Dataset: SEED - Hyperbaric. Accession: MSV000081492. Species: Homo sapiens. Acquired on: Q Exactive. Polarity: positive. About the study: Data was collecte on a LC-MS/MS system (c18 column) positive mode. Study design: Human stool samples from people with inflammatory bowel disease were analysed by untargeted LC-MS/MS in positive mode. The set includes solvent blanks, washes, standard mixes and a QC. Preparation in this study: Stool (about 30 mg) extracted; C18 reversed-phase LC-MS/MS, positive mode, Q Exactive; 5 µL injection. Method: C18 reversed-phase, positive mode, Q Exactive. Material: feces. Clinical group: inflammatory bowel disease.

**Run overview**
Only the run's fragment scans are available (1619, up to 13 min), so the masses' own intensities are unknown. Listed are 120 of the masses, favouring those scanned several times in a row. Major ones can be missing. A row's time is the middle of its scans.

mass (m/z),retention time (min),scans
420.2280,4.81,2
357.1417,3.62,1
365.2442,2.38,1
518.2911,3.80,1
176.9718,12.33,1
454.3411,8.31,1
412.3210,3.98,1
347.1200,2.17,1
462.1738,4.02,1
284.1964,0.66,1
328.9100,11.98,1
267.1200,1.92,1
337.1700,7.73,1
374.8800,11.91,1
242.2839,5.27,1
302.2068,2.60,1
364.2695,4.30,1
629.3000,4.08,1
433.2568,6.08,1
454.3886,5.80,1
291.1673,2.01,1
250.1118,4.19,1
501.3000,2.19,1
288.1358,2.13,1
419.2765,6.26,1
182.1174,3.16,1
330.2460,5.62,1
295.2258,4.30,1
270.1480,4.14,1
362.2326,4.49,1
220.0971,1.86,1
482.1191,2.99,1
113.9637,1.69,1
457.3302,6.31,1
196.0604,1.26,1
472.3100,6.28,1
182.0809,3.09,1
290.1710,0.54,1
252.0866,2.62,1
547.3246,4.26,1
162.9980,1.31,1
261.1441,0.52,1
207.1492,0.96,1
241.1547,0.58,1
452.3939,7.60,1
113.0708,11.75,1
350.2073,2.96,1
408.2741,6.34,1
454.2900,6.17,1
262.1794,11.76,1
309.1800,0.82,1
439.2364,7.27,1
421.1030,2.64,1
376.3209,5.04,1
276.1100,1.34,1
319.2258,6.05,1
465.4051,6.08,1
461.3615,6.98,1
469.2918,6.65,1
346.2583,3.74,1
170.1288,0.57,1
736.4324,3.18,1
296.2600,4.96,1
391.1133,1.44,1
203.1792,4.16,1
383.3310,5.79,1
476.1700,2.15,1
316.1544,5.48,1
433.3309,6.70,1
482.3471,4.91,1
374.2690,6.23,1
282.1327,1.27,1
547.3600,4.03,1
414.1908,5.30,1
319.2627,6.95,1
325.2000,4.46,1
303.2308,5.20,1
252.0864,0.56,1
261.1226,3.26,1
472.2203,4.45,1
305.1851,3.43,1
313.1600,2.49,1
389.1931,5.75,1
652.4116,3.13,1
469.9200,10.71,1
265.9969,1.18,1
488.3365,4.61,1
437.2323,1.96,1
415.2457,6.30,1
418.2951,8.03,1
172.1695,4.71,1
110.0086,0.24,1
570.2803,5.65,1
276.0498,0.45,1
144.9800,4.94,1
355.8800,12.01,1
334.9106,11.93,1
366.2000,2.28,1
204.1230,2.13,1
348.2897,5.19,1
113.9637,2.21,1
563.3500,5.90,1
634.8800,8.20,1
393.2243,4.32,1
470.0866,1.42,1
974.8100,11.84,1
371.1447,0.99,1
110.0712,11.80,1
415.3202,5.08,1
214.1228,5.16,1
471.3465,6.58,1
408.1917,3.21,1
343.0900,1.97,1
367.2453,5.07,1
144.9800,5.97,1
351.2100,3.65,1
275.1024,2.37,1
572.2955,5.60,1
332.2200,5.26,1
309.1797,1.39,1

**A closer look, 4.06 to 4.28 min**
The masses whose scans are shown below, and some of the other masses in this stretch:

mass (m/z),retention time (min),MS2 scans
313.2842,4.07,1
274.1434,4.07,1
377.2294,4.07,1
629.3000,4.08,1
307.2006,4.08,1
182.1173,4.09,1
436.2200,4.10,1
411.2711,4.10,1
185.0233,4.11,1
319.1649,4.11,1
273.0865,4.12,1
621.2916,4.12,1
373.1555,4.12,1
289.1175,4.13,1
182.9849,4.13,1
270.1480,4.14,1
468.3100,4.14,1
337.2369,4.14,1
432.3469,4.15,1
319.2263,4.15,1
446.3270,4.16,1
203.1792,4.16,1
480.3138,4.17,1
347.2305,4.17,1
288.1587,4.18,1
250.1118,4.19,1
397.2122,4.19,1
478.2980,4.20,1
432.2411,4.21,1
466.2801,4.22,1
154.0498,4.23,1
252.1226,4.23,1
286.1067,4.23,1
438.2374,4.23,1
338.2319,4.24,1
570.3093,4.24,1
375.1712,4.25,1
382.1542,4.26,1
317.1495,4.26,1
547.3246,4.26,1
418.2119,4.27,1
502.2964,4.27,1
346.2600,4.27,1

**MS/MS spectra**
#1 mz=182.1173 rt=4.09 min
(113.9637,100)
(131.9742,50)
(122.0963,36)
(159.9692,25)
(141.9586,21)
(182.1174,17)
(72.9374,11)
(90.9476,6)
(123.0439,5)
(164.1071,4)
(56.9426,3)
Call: Best ion formula, uncertain: C10H16NO2+. This ion alone may not settle the call. Some main peaks are unassigned, so the spectrum may be mixed.

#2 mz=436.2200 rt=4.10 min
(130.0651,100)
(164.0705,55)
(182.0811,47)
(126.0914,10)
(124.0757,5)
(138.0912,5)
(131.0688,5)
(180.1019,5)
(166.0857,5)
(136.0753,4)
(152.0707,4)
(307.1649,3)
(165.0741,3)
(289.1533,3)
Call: Best ion formula, uncertain: C25H30N3O4+.
Annotated peaks:
124.0757 C7H10NO+
126.0914 C7H12NO+
130.0651 C9H8N+
136.0753 C8H10NO+
138.0912 C8H12NO+
152.0707 C8H10NO2+
164.0705 C9H10NO2+
166.0857 C9H12NO2+
180.1019 C10H14NO2+
182.0811 C9H12NO3+

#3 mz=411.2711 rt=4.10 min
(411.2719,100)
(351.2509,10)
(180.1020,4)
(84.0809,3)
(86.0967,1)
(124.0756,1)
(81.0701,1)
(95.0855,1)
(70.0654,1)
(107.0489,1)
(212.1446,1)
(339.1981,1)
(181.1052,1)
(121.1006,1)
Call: Losses from the precursor: C2H4O2 to 351.2509. Small ions: 124.0756 C7H10NO+, 121.1006 C9H13+, 95.0855 C7H11+, 86.0967 C5H12N+, 84.0809 C5H10N+, 81.0701 C6H9+, 70.0654 C4H8N+.

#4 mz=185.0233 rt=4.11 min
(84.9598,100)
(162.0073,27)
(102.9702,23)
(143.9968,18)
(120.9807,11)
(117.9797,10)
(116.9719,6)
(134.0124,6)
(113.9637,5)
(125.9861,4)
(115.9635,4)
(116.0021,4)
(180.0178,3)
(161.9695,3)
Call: Probably not a sample metabolite as such: calcium adduct ion, CaC5H9N2O3+.

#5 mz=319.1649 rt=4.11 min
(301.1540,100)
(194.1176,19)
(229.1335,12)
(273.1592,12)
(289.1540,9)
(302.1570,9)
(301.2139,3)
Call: Ion C17H23N2O4+, likely [M+H]+ of C17H22N2O4; structure open.
Annotated peaks:
194.1176 C11H16NO2+ (C6H7NO2 lost)
229.1335 C14H17N2O+ (C3H6O3 lost)
273.1592 C16H21N2O2+ (CH2O2 lost)
289.1540 C16H21N2O3+ (CH2O lost)
301.1540 C17H21N2O3+ (H2O lost)

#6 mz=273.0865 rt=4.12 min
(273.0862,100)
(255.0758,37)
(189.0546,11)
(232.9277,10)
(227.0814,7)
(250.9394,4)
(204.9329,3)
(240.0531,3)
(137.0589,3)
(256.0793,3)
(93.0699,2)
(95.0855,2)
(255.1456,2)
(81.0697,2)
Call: Ion C14H13N2O4+, likely [M+H]+ of C14H12N2O4; structure open. A better scan would help confirm this.
Annotated peaks:
81.0697 C6H9+ (C8H4N2O4 lost)
93.0699 C7H9+ (C7H4N2O4 lost)
137.0589 C8H9O2+ (C6H4N2O2 lost)
189.0546 C11H9O3+ (C3H4N2O lost)
227.0814 C13H11N2O2+ (CH2O2 lost)
255.0758 C14H11N2O3+ (H2O lost)
273.0862 precursor
Possible structures for C14H12N2O4 [M+H]+ (probability):
2-hydroxy-5-[(2-methoxyphenyl)diazenyl]benzoic acid, COc1ccccc1N=Nc1ccc(O)c(C(=O)O)c1 0.16
CN1C(=O)c2cccc(O)c2Nc2c(O)cc(O)cc21 0.03
other 0.81

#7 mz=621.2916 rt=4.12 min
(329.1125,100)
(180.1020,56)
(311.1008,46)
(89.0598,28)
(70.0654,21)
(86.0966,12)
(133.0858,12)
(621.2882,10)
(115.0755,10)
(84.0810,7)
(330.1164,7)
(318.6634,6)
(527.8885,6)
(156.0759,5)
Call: Small ions: 133.0858 C6H13O3+, 115.0755 C6H11O2+, 89.0598 C4H9O2+, 86.0966 C5H12N+, 84.0810 C5H10N+, 70.0654 C4H8N+.

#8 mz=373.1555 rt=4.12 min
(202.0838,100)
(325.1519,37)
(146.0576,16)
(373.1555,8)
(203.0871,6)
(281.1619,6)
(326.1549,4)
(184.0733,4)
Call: Losses from the precursor: CH4S to 325.1519. Formula candidates: C18H26N2NaO3S+, score 0.16.

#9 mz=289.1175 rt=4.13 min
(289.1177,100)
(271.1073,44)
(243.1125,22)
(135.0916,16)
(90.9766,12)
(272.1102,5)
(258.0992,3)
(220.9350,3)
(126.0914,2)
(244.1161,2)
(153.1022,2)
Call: Ion C15H17N2O4+, likely [M+H]+ of C15H16N2O4; structure open.
Annotated peaks:
126.0914 C7H12NO+ (C8H5NO3 lost)
135.0916 C8H11N2+ (C7H6O4 lost)
243.1125 C14H15N2O2+ (CH2O2 lost)
271.1073 C15H15N2O3+ (H2O lost)
289.1177 precursor

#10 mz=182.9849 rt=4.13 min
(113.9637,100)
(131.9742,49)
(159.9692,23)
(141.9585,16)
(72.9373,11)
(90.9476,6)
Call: Reads as inorganic or metal-containing ion.

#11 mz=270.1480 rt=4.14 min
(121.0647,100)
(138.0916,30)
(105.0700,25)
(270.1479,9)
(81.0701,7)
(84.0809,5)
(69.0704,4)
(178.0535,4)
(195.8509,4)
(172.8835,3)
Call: Ion C17H20NO2+, likely [M+H]+ of C17H19NO2; structure open.
Annotated peaks:
69.0704 C5H9+
81.0701 C6H9+ (C11H11NO2 lost)
84.0809 C5H10N+ (C12H10O2 lost)
105.0700 C8H9+ (C9H11NO2 lost)
121.0647 C8H9O+ (C9H11NO lost)
138.0916 C8H12NO+ (C9H8O lost)
270.1479 precursor

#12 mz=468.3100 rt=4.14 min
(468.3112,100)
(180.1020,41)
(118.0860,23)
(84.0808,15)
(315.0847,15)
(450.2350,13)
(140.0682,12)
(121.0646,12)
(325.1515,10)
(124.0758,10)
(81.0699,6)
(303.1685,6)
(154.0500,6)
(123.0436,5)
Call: Ion C27H43NNaO4+, likely [M+Na]+ of C27H43NO4; structure open. Class: Steroids and steroid derivatives. This ion alone may not settle the call.
Annotated peaks:
81.0699 C6H9+
84.0808 C5H10N+
118.0860 C5H12NO2+
121.0646 C8H9O+
123.0436 C7H7O2+
124.0758 C7H10NO+
140.0682 C5H11NNaO2+
154.0500 C7H8NO3+
180.1020 C10H14NO2+
468.3112 precursor

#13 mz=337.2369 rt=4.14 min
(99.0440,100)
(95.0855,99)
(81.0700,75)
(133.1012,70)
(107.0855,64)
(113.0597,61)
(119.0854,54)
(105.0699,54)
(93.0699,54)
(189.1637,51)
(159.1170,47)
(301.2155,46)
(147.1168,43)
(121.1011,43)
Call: Composition C20H33O4+; not identified further.
Annotated peaks:
81.0700 C6H9+
93.0699 C7H9+
95.0855 C7H11+
99.0440 C5H7O2+
105.0699 C8H9+
107.0855 C8H11+
113.0597 C6H9O2+
119.0854 C9H11+
121.1011 C9H13+
133.1012 C10H13+
147.1168 C11H15+ (C9H18O4 lost)
159.1170 C12H15+ (C8H18O4 lost)
189.1637 C14H21+ (C6H12O4 lost)
301.2155 C20H29O2+ (2 H2O lost)

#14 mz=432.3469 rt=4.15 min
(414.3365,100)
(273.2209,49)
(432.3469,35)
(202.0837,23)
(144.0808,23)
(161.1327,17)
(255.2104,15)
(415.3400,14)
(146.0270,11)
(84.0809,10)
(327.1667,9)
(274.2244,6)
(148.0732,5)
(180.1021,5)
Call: Ion C27H46NO3+, likely [M+H]+ of C27H45NO3; structure open. Class: Steroids and steroid derivatives.
Annotated peaks:
84.0809 C5H10N+
144.0808 C10H10N+
161.1327 C12H17+
180.1021 C10H14NO2+
255.2104 C19H27+ (C8H19NO3 lost)
273.2209 C19H29O+ (C8H17NO2 lost)
414.3365 C27H44NO2+ (H2O lost)
432.3469 precursor
Possible structures for C27H45NO3 [M+H]+ (probability):
CC1CNC2(OC3CC4C5CCC6CC(O)CCC6(C)C5CCC4(C)C3C2C)C(O)C1 0.09
CC1CNC2C(C)C3C(CC4C5CCC6CC(O)CCC6(C)C5CCC43C)OC2(O)C1 0.04
CC1CNC2(CC1O)OC1CC3C4CCC5CC(O)CCC5(C)C4CCC3(C)C1C2C 0.04
other 0.83

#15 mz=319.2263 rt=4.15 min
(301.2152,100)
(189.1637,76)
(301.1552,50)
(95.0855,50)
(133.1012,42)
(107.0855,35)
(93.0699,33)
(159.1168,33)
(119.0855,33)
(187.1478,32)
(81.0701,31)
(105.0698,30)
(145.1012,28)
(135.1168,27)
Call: Composition C20H31O3+; not identified further.
Annotated peaks:
81.0701 C6H9+
93.0699 C7H9+
95.0855 C7H11+
105.0698 C8H9+
107.0855 C8H11+
119.0855 C9H11+
133.1012 C10H13+ (C10H18O3 lost)
135.1168 C10H15+ (C10H16O3 lost)
145.1012 C11H13+ (C9H18O3 lost)
159.1168 C12H15+ (C8H16O3 lost)
187.1478 C14H19+ (C6H12O3 lost)
189.1637 C14H21+ (C6H10O3 lost)
301.2152 C20H29O2+ (H2O lost)

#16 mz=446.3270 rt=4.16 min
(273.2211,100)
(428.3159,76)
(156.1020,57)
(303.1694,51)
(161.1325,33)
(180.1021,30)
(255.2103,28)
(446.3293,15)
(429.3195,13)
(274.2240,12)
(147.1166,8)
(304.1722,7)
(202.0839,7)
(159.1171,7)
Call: Elutes with scan 12, and together they fit one molecule, C27H43NO4, as [M+Na]+ there and [M+H]+ here. So this ion is probably C27H44NO4+.
Annotated peaks:
147.1166 C11H15+
156.1020 C8H14NO2+
159.1171 C12H15+
161.1325 C12H17+
180.1021 C10H14NO2+
255.2103 C19H27+ (C8H17NO4 lost)
273.2211 C19H29O+ (C8H15NO3 lost)
428.3159 C27H42NO3+ (H2O lost)
446.3293 precursor

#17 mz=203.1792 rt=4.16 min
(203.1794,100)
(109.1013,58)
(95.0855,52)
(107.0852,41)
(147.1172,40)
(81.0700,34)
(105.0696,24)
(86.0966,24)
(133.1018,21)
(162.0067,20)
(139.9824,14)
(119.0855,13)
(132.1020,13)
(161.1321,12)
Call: Losses from the precursor: C3H6 to 161.1321, C4H8 to 147.1172. Small ions: 161.1321 C12H17+, 147.1172 C11H15+, 133.1018 C10H13+, 119.0855 C9H11+, 109.1013 C8H13+, 107.0852 C8H11+, 105.0696 C8H9+, 95.0855 C7H11+, 81.0700 C6H9+.

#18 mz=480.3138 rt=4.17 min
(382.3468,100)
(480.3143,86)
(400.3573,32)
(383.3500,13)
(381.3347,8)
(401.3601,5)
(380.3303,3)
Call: Ion C27H46NO4S+, likely [M+H]+ of C27H45NO4S; structure open.
Annotated peaks:
381.3347 C24H45O3+ (C3HNOS lost)
382.3468 C27H44N+ (H2O4S lost)
400.3573 C27H46NO+ (SO3 lost)
480.3143 precursor

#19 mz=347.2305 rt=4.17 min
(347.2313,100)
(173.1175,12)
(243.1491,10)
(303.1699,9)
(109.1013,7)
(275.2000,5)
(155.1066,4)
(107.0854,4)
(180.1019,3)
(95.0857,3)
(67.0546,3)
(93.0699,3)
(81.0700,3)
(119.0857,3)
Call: Small ions: 173.1175 C9H17O3+, 155.1066 C9H15O2+, 119.0857 C9H11+, 109.1013 C8H13+, 107.0854 C8H11+, 95.0857 C7H11+, 93.0699 C7H9+, 81.0700 C6H9+, 67.0546 C5H7+.

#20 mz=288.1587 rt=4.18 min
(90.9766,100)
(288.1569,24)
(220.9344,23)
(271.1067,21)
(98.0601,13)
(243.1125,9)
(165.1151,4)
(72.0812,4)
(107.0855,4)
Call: Ion C17H22NO3+, likely [M+H]+ of C17H21NO3; structure open. Some main peaks are unassigned, so the spectrum may be mixed.

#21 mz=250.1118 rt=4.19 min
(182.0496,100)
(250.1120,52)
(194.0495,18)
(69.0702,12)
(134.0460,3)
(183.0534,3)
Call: [M+H]+ of C11H15N5S; best candidate, uncertain: N-(3-methylbut-2-enyl)-2-methylsulfanyl-7H-purin-6-amine, CSc1nc(NCC=C(C)C)c2[nH]cnc2n1.
Annotated peaks:
69.0702 C5H9+ (C6H7N5S lost)
182.0496 C6H8N5S+ (C5H8 lost)
194.0495 C7H8N5S+ (C4H8 lost)
250.1120 precursor
Possible structures for C11H15N5S [M+H]+ (probability):
N-(3-methylbut-2-enyl)-2-methylsulfanyl-7H-purin-6-amine, CSc1nc(NCC=C(C)C)c2[nH]cnc2n1 0.62
other 0.38

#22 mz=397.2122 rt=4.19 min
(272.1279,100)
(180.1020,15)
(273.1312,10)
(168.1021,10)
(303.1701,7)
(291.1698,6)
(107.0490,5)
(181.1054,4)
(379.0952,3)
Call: Composition C23H29N2O4+; not identified further.
Annotated peaks:
107.0490 C7H7O+
168.1021 C9H14NO2+
180.1020 C10H14NO2+
272.1279 C16H18NO3+ (C7H11NO lost)
291.1698 C16H23N2O3+ (C7H6O lost)
303.1701 C17H23N2O3+ (C6H6O lost)

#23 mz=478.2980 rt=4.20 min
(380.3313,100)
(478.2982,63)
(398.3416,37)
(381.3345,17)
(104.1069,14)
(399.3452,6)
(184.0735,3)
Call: Best ion formula, uncertain: C27H44NO4S+. Class: Steroids and steroid derivatives.
Annotated peaks:
104.1069 C5H14NO+
380.3313 C27H42N+ (H2O4S lost)
398.3416 C27H44NO+ (SO3 lost)
478.2982 precursor

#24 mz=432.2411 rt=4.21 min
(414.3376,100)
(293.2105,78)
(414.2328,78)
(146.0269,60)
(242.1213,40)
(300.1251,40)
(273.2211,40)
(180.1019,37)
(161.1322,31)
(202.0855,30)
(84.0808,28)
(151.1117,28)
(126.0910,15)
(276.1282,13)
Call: Ion C21H38NO6S+, likely [M+H]+ of C21H37NO6S; structure open. A better scan would help confirm this.
Annotated peaks:
84.0808 C5H10N+
126.0910 C7H12NO+
146.0269 C5H8NO2S+
151.1117 C10H15O+
161.1322 C12H17+
180.1019 C10H14NO2+
202.0855 C12H12NO2+
242.1213 C12H20NO2S+ (C9H18O4 lost)
273.2211 C19H29O+
293.2105 C18H29O3+ (C3H9NO3S lost)
300.1251 C14H22NO4S+ (C7H16O2 lost)
414.2328 C21H36NO5S+ (H2O lost)

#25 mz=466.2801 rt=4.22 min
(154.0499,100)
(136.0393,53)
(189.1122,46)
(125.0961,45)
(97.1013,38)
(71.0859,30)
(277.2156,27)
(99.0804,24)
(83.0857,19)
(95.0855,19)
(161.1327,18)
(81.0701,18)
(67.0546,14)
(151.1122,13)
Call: Ion C25H40NO7+, likely [M+H]+ of C25H39NO7; structure open.
Annotated peaks:
67.0546 C5H7+
71.0859 C5H11+
81.0701 C6H9+
83.0857 C6H11+
95.0855 C7H11+
97.1013 C7H13+
99.0804 C6H11O+
125.0961 C8H13O+
136.0393 C7H6NO2+
151.1122 C10H15O+
154.0499 C7H8NO3+
161.1327 C12H17+
189.1122 C9H17O4+
277.2156 C18H29O2+ (C7H11NO5 lost)

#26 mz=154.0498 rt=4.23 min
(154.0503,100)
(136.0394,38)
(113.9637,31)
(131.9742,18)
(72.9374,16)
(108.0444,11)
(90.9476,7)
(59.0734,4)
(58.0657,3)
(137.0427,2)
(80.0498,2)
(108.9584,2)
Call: Tentatively 5-Aminosalicylic acid, Nc1ccc(O)c(C(=O)O)c1 or a related isomer (C7H7NO3, [M+H]+).

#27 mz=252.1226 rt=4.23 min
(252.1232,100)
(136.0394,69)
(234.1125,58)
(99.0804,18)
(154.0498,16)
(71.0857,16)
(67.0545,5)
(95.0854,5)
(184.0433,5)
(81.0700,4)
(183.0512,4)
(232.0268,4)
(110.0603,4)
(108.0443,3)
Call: Ion C13H18NO4+, likely [M+H]+ of C13H17NO4; structure open. Class: Benzene and substituted derivatives.
Annotated peaks:
67.0545 C5H7+ (C8H11NO4 lost)
71.0857 C5H11+ (C8H7NO4 lost)
81.0700 C6H9+ (C7H9NO4 lost)
95.0854 C7H11+ (C6H7NO4 lost)
99.0804 C6H11O+ (C7H7NO3 lost)
108.0443 C6H6NO+ (C7H12O3 lost)
110.0603 C6H8NO+ (C7H10O3 lost)
136.0394 C7H6NO2+ (C6H12O2 lost)
154.0498 C7H8NO3+ (C6H10O lost)
234.1125 C13H16NO3+ (H2O lost)
252.1232 precursor
Possible structures for C13H17NO4 [M+H]+ (probability):
2-hydroxy-5-(3-methylpentanoylamino)benzoic acid, CCC(C)CC(=O)Nc1ccc(O)c(C(=O)O)c1 0.18
5-(hexanoylamino)-2-hydroxybenzoic acid, CCCCCC(=O)Nc1ccc(O)c(C(=O)O)c1 0.14
other 0.68

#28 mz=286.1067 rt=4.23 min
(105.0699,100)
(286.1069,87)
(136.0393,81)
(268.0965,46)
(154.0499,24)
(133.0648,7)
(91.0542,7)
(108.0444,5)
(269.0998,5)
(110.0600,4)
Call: [M+H]+ of C16H15NO4; best candidate, uncertain: 2-hydroxy-5-(3-phenylpropanoylamino)benzoic acid, O=C(CCc1ccccc1)Nc1ccc(O)c(C(=O)O)c1. Class: Benzene and substituted derivatives.
Annotated peaks:
91.0542 C7H7+ (C9H9NO4 lost)
105.0699 C8H9+ (C8H7NO4 lost)
108.0444 C6H6NO+ (C10H10O3 lost)
110.0600 C6H8NO+ (C10H8O3 lost)
133.0648 C9H9O+ (C7H7NO3 lost)
136.0393 C7H6NO2+ (C9H10O2 lost)
154.0499 C7H8NO3+ (C9H8O lost)
268.0965 C16H14NO3+ (H2O lost)
286.1069 precursor
Possible structures for C16H15NO4 [M+H]+ (probability):
2-hydroxy-5-(3-phenylpropanoylamino)benzoic acid, O=C(CCc1ccccc1)Nc1ccc(O)c(C(=O)O)c1 0.68
other 0.32

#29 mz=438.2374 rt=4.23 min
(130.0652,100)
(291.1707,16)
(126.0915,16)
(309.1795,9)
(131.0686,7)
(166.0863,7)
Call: Ion C25H32N3O4+, likely [M+H]+ of C25H31N3O4; structure open.
Annotated peaks:
126.0915 C7H12NO+
130.0652 C9H8N+
166.0863 C9H12NO2+
291.1707 C16H23N2O3+ (C9H9NO lost)
309.1795 C16H25N2O4+ (C9H7N lost)

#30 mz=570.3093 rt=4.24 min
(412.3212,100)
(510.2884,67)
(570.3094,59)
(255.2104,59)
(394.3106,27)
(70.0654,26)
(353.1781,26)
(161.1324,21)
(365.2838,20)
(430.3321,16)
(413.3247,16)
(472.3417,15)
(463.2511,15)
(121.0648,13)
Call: Ion C29H48NO8S+, likely [M+H]+ of C29H47NO8S; structure open. Class: Steroids and steroid derivatives.
Annotated peaks:
70.0654 C4H8N+
121.0648 C8H9O+
161.1324 C12H17+
255.2104 C19H27+
353.1781 C19H29O4S+
365.2838 C26H37O+
394.3106 C27H40NO+
412.3212 C27H42NO2+ (C2H6O6S lost)
430.3321 C27H44NO3+ (C2H4O5S lost)
463.2511 C26H39O5S+ (C3H9NO3 lost)
472.3417 C29H46NO4+ (H2O4S lost)
510.2884 C27H44NO6S+ (C2H4O2 lost)
570.3094 precursor

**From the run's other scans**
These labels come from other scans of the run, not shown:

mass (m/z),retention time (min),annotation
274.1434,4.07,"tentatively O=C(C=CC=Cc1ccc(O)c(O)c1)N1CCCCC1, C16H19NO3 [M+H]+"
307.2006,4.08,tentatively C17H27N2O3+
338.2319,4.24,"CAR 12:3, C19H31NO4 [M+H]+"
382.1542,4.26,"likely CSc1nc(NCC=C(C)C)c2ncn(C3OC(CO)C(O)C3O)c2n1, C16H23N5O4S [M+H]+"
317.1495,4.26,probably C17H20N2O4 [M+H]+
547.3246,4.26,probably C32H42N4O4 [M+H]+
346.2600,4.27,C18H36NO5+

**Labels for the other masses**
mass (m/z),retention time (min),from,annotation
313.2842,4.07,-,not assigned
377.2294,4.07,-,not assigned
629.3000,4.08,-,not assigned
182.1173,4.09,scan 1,tentatively C10H16NO2+ (the spectrum may be mixed)
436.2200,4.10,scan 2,tentatively C25H30N3O4+
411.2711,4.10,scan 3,not assigned
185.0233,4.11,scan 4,probably a calcium adduct ion
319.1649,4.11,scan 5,probably C17H22N2O4 [M+H]+
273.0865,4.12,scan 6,probably C14H12N2O4 [M+H]+
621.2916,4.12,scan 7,not assigned
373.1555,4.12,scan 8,not assigned
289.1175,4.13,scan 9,probably C15H16N2O4 [M+H]+
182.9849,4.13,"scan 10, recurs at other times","probably an inorganic or metal-containing ion (perhaps background, or a peak's tail)"
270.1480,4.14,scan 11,probably C17H19NO2 [M+H]+
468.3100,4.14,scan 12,probably C27H43NO4 [M+Na]+
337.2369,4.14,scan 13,C20H33O4+
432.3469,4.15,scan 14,probably C27H45NO3 [M+H]+
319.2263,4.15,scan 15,C20H31O3+
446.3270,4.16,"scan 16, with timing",probably [M+H]+ of the molecule that gives 468.3100 (C27H43NO4)
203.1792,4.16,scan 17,not assigned
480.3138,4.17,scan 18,probably C27H45NO4S [M+H]+
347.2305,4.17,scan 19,not assigned
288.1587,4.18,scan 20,probably C17H21NO3 [M+H]+ (the spectrum may be mixed)
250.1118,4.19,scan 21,"tentatively N-(3-methylbut-2-enyl)-2-methylsulfanyl-7H-purin-6-amine, C11H15N5S [M+H]+"
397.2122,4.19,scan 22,C23H29N2O4+
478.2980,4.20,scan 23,tentatively C27H44NO4S+
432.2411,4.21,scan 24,probably C21H37NO6S [M+H]+
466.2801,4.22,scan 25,probably C25H39NO7 [M+H]+
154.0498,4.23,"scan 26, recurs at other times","tentatively 5-Aminosalicylic acid or an isomer, C7H7NO3 [M+H]+ (perhaps background, or a peak's tail)"
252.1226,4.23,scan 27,probably C13H17NO4 [M+H]+
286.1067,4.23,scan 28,"tentatively 2-hydroxy-5-(3-phenylpropanoylamino)benzoic acid, C16H15NO4 [M+H]+"
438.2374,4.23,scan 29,probably C25H31N3O4 [M+H]+
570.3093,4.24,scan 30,probably C29H47NO8S [M+H]+
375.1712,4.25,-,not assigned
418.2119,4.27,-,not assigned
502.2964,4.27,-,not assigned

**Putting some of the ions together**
- At 4.14 min, 2 masses probably come from one molecule, C27H43NO4: 468.3100 [M+Na]+ and 446.3270 [M+H]+.